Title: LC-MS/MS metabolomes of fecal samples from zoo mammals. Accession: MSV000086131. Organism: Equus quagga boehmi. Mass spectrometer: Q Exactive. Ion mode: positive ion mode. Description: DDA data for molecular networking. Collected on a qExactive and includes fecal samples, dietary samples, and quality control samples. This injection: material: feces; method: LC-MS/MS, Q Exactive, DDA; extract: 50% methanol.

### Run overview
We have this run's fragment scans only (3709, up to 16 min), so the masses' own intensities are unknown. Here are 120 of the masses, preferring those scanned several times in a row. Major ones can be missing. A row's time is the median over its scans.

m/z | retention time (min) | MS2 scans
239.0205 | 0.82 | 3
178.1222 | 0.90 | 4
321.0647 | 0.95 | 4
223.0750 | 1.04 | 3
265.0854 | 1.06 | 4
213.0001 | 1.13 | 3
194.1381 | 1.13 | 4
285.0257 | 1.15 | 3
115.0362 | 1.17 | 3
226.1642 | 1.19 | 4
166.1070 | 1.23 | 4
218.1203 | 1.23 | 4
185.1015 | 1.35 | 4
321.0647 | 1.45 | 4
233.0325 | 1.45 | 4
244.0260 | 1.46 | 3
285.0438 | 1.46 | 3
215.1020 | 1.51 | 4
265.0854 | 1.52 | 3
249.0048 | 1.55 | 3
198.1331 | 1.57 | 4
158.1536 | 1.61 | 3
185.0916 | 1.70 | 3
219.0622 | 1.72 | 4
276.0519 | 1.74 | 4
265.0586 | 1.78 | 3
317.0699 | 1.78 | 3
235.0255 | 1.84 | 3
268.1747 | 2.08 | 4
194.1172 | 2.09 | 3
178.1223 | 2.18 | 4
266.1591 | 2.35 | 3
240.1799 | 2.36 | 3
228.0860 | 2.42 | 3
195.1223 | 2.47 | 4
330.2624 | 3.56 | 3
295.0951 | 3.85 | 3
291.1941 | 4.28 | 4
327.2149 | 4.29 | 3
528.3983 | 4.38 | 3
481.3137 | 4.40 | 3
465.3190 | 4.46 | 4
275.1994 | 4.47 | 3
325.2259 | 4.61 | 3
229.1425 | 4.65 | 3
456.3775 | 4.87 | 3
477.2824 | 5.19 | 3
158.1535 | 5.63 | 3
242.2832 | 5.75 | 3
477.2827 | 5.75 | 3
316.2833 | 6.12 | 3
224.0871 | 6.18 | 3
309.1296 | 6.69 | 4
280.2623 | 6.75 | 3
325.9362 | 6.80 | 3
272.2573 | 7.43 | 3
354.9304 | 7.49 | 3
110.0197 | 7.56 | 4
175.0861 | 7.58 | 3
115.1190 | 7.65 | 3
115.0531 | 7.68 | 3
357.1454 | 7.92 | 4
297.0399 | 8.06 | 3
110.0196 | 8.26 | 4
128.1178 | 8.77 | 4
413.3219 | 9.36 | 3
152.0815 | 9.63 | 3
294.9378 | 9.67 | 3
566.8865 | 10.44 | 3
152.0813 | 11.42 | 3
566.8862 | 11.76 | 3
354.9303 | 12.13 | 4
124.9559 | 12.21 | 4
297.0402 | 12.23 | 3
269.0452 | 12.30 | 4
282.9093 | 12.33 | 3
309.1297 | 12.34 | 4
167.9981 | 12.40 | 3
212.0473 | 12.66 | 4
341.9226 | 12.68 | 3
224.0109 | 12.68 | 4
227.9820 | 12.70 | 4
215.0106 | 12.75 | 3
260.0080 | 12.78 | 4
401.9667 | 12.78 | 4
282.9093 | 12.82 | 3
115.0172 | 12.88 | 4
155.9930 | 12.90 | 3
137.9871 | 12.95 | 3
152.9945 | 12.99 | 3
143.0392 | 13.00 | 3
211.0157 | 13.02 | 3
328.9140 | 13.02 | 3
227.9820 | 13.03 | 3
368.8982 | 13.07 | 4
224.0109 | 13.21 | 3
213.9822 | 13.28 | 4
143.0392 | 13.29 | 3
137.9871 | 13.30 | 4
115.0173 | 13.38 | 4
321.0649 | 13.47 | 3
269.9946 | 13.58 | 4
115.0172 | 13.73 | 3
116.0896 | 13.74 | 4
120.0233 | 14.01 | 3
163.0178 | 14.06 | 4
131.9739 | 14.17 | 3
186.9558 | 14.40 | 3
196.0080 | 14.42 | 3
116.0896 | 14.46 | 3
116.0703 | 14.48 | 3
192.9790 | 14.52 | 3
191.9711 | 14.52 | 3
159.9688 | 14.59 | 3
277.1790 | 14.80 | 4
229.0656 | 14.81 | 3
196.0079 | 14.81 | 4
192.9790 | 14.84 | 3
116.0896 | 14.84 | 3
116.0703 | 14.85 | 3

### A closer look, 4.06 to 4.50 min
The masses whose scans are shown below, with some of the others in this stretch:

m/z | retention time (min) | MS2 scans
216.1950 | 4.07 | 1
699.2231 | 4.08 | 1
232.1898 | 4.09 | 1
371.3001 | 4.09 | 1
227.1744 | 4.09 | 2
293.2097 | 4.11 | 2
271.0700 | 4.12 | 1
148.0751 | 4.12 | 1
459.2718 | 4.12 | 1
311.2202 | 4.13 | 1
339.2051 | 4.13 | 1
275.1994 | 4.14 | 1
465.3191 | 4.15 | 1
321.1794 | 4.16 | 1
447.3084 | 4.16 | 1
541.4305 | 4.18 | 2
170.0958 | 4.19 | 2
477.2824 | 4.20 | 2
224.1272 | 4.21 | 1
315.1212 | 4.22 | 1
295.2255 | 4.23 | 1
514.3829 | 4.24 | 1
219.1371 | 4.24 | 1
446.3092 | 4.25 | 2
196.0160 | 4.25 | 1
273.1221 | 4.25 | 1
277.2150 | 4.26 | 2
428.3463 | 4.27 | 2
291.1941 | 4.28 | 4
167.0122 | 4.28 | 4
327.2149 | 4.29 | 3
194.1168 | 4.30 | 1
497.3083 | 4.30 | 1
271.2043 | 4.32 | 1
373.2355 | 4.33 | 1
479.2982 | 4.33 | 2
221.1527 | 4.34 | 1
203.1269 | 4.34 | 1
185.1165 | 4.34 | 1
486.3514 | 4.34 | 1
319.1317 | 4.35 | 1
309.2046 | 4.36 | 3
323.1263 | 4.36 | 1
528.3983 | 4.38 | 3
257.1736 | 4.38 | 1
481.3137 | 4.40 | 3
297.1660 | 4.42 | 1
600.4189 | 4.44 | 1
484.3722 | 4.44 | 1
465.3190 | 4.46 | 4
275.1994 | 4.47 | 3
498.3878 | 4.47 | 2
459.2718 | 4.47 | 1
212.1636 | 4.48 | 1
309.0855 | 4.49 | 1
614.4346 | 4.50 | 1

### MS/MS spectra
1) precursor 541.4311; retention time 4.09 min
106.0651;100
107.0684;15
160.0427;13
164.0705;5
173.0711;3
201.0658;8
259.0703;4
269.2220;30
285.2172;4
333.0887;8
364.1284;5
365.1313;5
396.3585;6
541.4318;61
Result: Ion C29H57N4O5+, likely [M+H]+ of C29H56N4O5; structure open.
Assigned peaks: 541.4318 C29H57N4O5+ (precursor); 396.3585 C23H46N3O2+; 269.2220 C15H29N2O2+; 201.0658 C11H9N2O2+; 164.0705 C9H10NO2+; 106.0651 C7H8N+

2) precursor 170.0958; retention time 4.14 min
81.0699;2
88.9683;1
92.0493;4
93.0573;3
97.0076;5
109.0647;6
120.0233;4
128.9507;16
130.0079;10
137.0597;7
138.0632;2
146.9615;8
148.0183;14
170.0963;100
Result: Ion formula probably C12H12N+.

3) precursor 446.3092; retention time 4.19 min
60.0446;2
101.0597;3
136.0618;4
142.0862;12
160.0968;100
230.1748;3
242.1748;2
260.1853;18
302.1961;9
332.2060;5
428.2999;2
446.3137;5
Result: Ion formula probably C23H44NO7+.
Assigned peaks: 446.3137 C23H44NO7+ (precursor); 332.2060 C16H30NO6+; 302.1961 C15H28NO5+; 260.1853 C13H26NO4+; 160.0968 C7H14NO3+; 142.0862 C7H12NO2+
Structure candidates for C23H43NO7 [M+H]+, most likely first: CCC1CCC(C)C(OC2C(C)CC(C)C(OC3OCC(C)(O)C(NC)C3O)C2O)O1: 33%; none of these: 67%

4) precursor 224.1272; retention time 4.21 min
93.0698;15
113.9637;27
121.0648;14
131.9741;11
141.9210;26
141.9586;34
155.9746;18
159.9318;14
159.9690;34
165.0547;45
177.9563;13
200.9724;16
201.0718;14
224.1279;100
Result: Composition C12H18NO3+; not identified further. This scan alone may not settle the call. Some main peaks are unassigned, so the spectrum may be mixed.

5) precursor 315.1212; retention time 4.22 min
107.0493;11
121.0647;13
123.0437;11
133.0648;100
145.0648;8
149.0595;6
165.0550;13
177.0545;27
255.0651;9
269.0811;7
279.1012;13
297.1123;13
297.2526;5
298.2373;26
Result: Ion C18H19O5+, likely [M+H]+ of C18H18O5; structure open. Class: Furanoid lignans.
Assigned peaks: 297.1123 C18H17O4+ (H2O lost); 279.1012 C18H15O3+ (2 H2O lost); 269.0811 C16H13O4+ (C2H6O lost); 255.0651 C15H11O4+ (C3H8O lost); 177.0545 C10H9O3+; 165.0550 C9H9O3+; 149.0595 C9H9O2+; 145.0648 C10H9O+; 133.0648 C9H9O+; 123.0437 C7H7O2+; 121.0647 C8H9O+; 107.0493 C7H7O+
Structure candidates for C18H18O5 [M+H]+, most likely first: 5-Hydroxyenterolactone, O=C1OCC(Cc2cccc(O)c2)C1Cc1cc(O)cc(O)c1: 26%; 4'-Hydroxyenterolactone, O=C1OCC(Cc2ccc(O)c(O)c2)C1Cc1cccc(O)c1: 10%; 4-Hydroxyenterolactone, O=C1OCC(Cc2cccc(O)c2)C1Cc1ccc(O)c(O)c1: 8%; 6'-Hydroxyenterolactone, O=C1OCC(Cc2cc(O)ccc2O)C1Cc1cccc(O)c1: 4%; 6-Hydroxyenterolactone, O=C1OCC(Cc2cccc(O)c2)C1Cc1cc(O)ccc1O: 4%; none of these: 48%

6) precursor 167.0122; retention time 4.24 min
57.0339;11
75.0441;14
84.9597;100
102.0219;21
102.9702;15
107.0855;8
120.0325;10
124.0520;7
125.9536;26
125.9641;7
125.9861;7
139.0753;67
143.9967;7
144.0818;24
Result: Reads as calcium adduct ion (CaC5H7N2O2+).

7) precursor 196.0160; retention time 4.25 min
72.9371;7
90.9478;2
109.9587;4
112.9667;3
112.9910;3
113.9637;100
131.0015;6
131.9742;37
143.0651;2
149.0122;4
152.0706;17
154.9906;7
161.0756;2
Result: Reads as iron adduct ion (FeC6H10N3O+).

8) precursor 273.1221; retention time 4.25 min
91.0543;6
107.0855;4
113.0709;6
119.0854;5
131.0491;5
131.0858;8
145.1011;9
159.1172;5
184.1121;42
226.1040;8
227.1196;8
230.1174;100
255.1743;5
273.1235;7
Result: Ion C15H17N2O3+, likely [M+H]+ of C15H16N2O3; structure open.
Assigned peaks: 273.1235 C15H17N2O3+ (precursor); 230.1174 C14H16NO2+ (HNCO lost); 184.1121 C13H14N+ (C2H3NO3 lost); 159.1172 C12H15+; 145.1011 C11H13+; 131.0858 C10H11+; 131.0491 C9H7O+; 119.0854 C9H11+; 113.0709 C5H9N2O+; 107.0855 C8H11+; 91.0543 C7H7+

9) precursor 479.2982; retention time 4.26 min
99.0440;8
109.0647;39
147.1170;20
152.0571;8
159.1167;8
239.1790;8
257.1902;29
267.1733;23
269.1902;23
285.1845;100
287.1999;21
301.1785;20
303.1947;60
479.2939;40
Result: Composition C27H43O7+; not identified further.
Assigned peaks: 303.1947 C19H27O3+; 287.1999 C19H27O2+; 285.1845 C19H25O2+; 269.1902 C19H25O+; 257.1902 C18H25O+; 239.1790 C18H23+; 159.1167 C12H15+; 147.1170 C11H15+; 109.0647 C7H9O+; 99.0440 C5H7O2+

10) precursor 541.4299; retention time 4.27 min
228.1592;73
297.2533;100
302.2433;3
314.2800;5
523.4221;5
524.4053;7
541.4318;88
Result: Ion C29H57N4O5+, likely [M+H]+ of C29H56N4O5; structure open. Class: Fatty Acyls.
Assigned peaks: 541.4318 C29H57N4O5+ (precursor); 524.4053 C29H54N3O5+ (NH3 lost); 523.4221 C29H55N4O4+ (H2O lost); 314.2800 C17H36N3O2+; 297.2533 C17H33N2O2+; 228.1592 C12H22NO3+

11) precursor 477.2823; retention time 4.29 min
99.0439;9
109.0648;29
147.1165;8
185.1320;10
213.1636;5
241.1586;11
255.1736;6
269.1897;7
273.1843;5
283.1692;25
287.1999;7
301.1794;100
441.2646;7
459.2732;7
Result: Composition C27H41O7+; not identified further.
Assigned peaks: 459.2732 C27H39O6+ (H2O lost); 441.2646 C27H37O5+ (2 H2O lost); 301.1794 C19H25O3+; 287.1999 C19H27O2+; 283.1692 C19H23O2+; 273.1843 C18H25O2+; 269.1897 C19H25O+; 255.1736 C18H23O+; 241.1586 C17H21O+; 213.1636 C16H21+; 185.1320 C14H17+; 147.1165 C11H15+; 109.0648 C7H9O+; 99.0439 C5H7O2+

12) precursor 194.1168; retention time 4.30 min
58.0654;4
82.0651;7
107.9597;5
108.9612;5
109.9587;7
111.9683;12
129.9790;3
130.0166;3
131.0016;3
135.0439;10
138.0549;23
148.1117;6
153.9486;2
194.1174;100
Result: Ion C11H16NO2+, likely [M+H]+ of C11H15NO2; structure open.
Assigned peaks: 194.1174 C11H16NO2+ (precursor); 148.1117 C10H14N+ (CH2O2 lost); 138.0549 C7H8NO2+ (C4H8 lost); 135.0439 C8H7O2+ (C3H9N lost); 82.0651 C5H8N+; 58.0654 C3H8N+

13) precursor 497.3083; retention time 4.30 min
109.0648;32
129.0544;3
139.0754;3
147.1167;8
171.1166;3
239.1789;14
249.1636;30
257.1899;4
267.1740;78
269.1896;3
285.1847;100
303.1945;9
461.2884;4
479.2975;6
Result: Ion C27H45O8+, likely [M+H]+ of C27H44O8; structure open.
Assigned peaks: 303.1945 C19H27O3+; 267.1740 C19H23O+; 249.1636 C19H21+; 239.1789 C18H23+; 147.1167 C11H15+; 109.0648 C7H9O+

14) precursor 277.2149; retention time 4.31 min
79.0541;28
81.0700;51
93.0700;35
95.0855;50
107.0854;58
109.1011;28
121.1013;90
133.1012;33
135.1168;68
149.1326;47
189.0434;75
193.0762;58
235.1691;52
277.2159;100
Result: Composition C18H29O2+; not identified further.
Assigned peaks: 277.2159 C18H29O2+ (precursor); 235.1691 C15H23O2+ (C3H6 lost); 149.1326 C11H17+; 135.1168 C10H15+; 133.1012 C10H13+; 121.1013 C9H13+; 109.1011 C8H13+; 107.0854 C8H11+; 95.0855 C7H11+; 93.0700 C7H9+; 81.0700 C6H9+; 79.0541 C6H7+

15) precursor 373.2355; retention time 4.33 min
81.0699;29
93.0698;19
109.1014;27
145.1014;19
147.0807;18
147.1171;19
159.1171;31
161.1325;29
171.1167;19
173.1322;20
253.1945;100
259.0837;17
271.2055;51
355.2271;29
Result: Composition C23H33O4+; not identified further. Class: Steroids and steroid derivatives.
Assigned peaks: 355.2271 C23H31O3+ (H2O lost); 271.2055 C19H27O+; 253.1945 C19H25+; 173.1322 C13H17+; 171.1167 C13H15+; 161.1325 C12H17+; 159.1171 C12H15+; 147.1171 C11H15+; 147.0807 C10H11O+; 145.1014 C11H13+; 109.1014 C8H13+; 93.0698 C7H9+; 81.0699 C6H9+

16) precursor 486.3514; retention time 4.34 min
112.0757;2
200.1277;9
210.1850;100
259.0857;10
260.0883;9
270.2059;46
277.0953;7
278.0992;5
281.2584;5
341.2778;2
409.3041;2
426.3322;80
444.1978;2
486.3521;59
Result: Ion formula probably C25H48N3O6+.
Assigned peaks: 486.3521 C25H48N3O6+ (precursor); 426.3322 C23H44N3O4+ (C2H4O2 lost); 281.2584 C17H33N2O+; 270.2059 C15H28NO3+; 260.0883 C9H14N3O6+; 210.1850 C13H24NO+; 200.1277 C10H18NO3+

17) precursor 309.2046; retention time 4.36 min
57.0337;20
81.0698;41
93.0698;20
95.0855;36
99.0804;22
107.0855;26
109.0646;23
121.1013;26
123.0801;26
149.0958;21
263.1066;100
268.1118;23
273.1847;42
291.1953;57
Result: Composition C18H29O4+; not identified further.
Assigned peaks: 291.1953 C18H27O3+ (H2O lost); 273.1847 C18H25O2+ (2 H2O lost); 149.0958 C10H13O+; 123.0801 C8H11O+; 121.1013 C9H13+; 109.0646 C7H9O+; 107.0855 C8H11+; 99.0804 C6H11O+; 95.0855 C7H11+; 93.0698 C7H9+; 81.0698 C6H9+; 57.0337 C3H5O+

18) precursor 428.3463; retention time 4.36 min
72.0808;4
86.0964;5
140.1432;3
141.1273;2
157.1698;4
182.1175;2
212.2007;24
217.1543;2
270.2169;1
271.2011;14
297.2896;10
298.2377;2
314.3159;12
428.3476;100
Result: Ion C23H46N3O4+, likely [M+H]+ of C23H45N3O4; structure open. Class: Fatty Acyls.
Assigned peaks: 428.3476 C23H46N3O4+ (precursor); 314.3159 C18H40N3O+; 298.2377 C17H32NO3+; 297.2896 C18H37N2O+; 271.2011 C14H27N2O3+; 270.2169 C14H28N3O2+; 217.1543 C10H21N2O3+; 212.2007 C13H26NO+; 182.1175 C10H16NO2+; 157.1698 C9H21N2+; 141.1273 C9H17O+; 140.1432 C9H18N+; 86.0964 C5H12N+; 72.0808 C4H10N+
Structure candidates for C23H45N3O4 [M+H]+, most likely first: CCCCCCCCC(=O)NCCCCNCCCCCNC(=O)CCCC(=O)O (in silico): 19%; none of these: 81%

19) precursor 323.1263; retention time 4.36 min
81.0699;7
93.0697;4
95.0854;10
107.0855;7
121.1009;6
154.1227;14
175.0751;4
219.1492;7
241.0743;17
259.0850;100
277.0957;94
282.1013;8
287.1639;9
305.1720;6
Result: Composition C20H19O4+; not identified further. This scan alone may not settle the call. Some main peaks are unassigned, so the spectrum may be mixed.

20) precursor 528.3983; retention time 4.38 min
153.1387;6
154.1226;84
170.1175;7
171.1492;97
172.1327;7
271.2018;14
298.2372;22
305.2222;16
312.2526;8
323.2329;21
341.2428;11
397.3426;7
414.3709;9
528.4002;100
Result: Ion C28H54N3O6+, likely [M+H]+ of C28H53N3O6; structure open. This scan alone may not settle the call.
Assigned peaks: 528.4002 C28H54N3O6+ (precursor); 397.3426 C23H45N2O3+; 341.2428 C18H33N2O4+; 323.2329 C18H31N2O3+; 312.2526 C18H34NO3+; 298.2372 C17H32NO3+; 271.2018 C14H27N2O3+; 172.1327 C9H18NO2+; 171.1492 C9H19N2O+; 170.1175 C9H16NO2+; 154.1226 C9H16NO+; 153.1387 C9H17N2+

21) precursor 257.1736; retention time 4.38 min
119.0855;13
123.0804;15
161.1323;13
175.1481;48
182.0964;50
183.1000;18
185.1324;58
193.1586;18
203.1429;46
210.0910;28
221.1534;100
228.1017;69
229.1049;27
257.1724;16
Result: A weak lead: FA 14:2;O2, C14H24O4, [M+H]+.
Assigned peaks: 257.1724 C14H25O4+ (precursor); 221.1534 C14H21O2+ (2 H2O lost); 203.1429 C14H19O+ (3 H2O lost); 193.1586 C13H21O+ (CH2O2 + H2O lost); 185.1324 C14H17+; 175.1481 C13H19+; 161.1323 C12H17+; 123.0804 C8H11O+; 119.0855 C9H11+

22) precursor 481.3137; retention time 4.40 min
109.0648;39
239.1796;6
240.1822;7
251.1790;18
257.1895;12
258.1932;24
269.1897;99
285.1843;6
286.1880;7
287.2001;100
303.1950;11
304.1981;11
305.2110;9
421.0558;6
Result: Ion C27H45O7+, likely [M+H]+ of C27H44O7; structure open.
Assigned peaks: 305.2110 C19H29O3+; 303.1950 C19H27O3+; 287.2001 C19H27O2+; 257.1895 C18H25O+; 251.1790 C19H23+; 239.1796 C18H23+; 109.0648 C7H9O+

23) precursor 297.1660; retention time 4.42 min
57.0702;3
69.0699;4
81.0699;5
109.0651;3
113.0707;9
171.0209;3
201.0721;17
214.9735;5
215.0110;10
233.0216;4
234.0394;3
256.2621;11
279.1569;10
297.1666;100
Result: Composition C14H26NaO5+; not identified further. This ion alone may not settle the call.

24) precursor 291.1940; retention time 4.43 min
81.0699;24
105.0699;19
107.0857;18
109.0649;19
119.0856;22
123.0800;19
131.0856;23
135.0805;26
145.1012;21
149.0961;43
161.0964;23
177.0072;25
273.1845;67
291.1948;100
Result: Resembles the [M+H-H2O]+ spectrum of Walleminone (C=C1CC(O)C(O)C(C)C(=O)CC2C1CC2(C)C, m/z 235.1693); the precursor differs by +C3H4O. That gives C18H27O3+. Treat the relationship as a lead only.
Assigned peaks: 291.1948 C18H27O3+ (precursor); 273.1845 C18H25O2+ (H2O lost); 161.0964 C11H13O+; 149.0961 C10H13O+; 145.1012 C11H13+; 135.0805 C9H11O+; 131.0856 C10H11+; 123.0800 C8H11O+; 119.0856 C9H11+; 109.0649 C7H9O+; 107.0857 C8H11+; 105.0699 C8H9+; 81.0699 C6H9+

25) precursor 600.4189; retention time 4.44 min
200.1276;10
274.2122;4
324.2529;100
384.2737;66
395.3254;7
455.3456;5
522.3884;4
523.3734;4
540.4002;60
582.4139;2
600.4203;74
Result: Tentative formulas, best first: C31H58N3O8+ 0.74. If C31H58N3O8+: assigned product ions: 540.4002 C29H54N3O6+, 395.3254 C23H43N2O3+, 384.2737 C21H38NO5+, 324.2529 C19H34NO3+, 274.2122 C13H28N3O3+, 200.1276 C10H18NO3+. Mass differences fit C2H4O2 to 540.4002.

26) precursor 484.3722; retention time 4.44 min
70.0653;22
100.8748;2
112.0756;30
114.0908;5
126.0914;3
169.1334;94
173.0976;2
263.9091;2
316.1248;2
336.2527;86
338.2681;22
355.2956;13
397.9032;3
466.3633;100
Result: Level 4: C26H49N3O5 | [M+H]+.
Assigned peaks: 466.3633 C26H48N3O4+ (H2O lost); 355.2956 C20H39N2O3+; 338.2681 C20H36NO3+; 336.2527 C20H34NO3+; 169.1334 C9H17N2O+; 114.0908 C6H12NO+; 112.0756 C6H10NO+; 70.0653 C4H8N+

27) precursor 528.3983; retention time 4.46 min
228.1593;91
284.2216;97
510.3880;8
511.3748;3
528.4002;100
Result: Ion C28H54N3O6+, likely [M+H]+ of C28H53N3O6; structure open.
Assigned peaks: 528.4002 C28H54N3O6+ (precursor); 284.2216 C16H30NO3+; 228.1593 C12H22NO3+

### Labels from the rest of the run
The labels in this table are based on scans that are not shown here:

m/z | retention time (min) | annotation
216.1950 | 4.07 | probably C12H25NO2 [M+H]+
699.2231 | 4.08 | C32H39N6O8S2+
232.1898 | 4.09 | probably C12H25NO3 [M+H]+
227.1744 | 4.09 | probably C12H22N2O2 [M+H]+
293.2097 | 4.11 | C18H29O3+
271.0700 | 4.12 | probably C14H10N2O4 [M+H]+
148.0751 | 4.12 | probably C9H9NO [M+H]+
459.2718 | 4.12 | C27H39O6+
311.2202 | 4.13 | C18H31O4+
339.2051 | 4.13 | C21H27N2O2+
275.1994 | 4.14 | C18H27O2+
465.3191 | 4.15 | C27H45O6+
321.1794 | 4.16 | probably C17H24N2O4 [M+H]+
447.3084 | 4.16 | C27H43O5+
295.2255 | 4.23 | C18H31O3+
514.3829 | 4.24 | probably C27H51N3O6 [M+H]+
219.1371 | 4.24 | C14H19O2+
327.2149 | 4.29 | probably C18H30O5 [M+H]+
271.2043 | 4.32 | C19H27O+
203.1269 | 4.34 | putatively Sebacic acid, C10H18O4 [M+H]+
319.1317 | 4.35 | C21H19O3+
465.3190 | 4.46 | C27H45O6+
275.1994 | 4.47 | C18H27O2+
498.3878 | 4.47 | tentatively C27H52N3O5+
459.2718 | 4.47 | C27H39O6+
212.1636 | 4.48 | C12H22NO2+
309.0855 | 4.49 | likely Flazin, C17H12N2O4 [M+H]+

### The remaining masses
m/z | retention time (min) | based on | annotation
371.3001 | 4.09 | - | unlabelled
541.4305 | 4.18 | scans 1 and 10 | probably C29H56N4O5 [M+H]+
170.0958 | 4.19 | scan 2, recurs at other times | tentatively C12H12N+ (perhaps background, or a peak's tail)
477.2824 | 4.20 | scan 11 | C27H41O7+
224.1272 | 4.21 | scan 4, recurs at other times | probably C12H18NO3+ (the spectrum may be mixed) (perhaps background, or a peak's tail)
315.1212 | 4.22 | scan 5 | probably C18H18O5 [M+H]+
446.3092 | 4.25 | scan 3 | tentatively C23H44NO7+
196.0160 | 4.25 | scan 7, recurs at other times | probably an iron adduct ion (perhaps background, or a peak's tail)
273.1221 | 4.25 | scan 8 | probably C15H16N2O3 [M+H]+
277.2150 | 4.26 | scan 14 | C18H29O2+
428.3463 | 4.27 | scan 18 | probably C23H45N3O4 [M+H]+
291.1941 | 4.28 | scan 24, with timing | probably [M+H-2H2O]+ of the molecule that gives 327.2149 (C18H30O5)
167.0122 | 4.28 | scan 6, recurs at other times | probably a calcium adduct ion (perhaps background, or a peak's tail)
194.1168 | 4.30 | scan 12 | probably C11H15NO2 [M+H]+
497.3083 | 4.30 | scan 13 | probably C27H44O8 [M+H]+
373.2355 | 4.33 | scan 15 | C23H33O4+
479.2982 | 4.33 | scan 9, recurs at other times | C27H43O7+ (perhaps background, or a peak's tail)
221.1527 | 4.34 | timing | probably [M+H-2H2O]+ of the molecule that gives 257.1736 (tentatively FA 14:2;O2)
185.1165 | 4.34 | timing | probably [M+H-H2O]+ of the molecule that gives 203.1269 (putatively Sebacic acid)
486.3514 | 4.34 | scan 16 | tentatively C25H48N3O6+
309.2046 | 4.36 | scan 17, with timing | probably [M+H-H2O]+ of the molecule that gives 327.2149 (C18H30O5)
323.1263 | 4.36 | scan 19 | probably C20H19O4+ (the spectrum may be mixed)
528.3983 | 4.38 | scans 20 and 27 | probably C28H53N3O6 [M+H]+
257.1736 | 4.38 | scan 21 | tentatively FA 14:2;O2, C14H24O4 [M+H]+
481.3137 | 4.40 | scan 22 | probably C27H44O7 [M+H]+
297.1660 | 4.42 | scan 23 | probably C14H26NaO5+
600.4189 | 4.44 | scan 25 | unlabelled
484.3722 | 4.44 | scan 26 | probably C26H49N3O5 [M+H]+
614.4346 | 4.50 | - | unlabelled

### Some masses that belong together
- At 4.29 min, 3 masses probably come from one molecule, C18H30O5: 327.2149 [M+H]+, 309.2046 [M+H-H2O]+ and 291.1941 [M+H-2H2O]+.
- At 4.34 min, 2 masses probably come from one molecule, putatively Sebacic acid (C10H18O4): 203.1269 [M+H]+ and 185.1165 [M+H-H2O]+.
- At 4.38 min, 2 masses probably come from one molecule, tentatively FA 14:2;O2 (C14H24O4): 257.1736 [M+H]+ and 221.1527 [M+H-2H2O]+.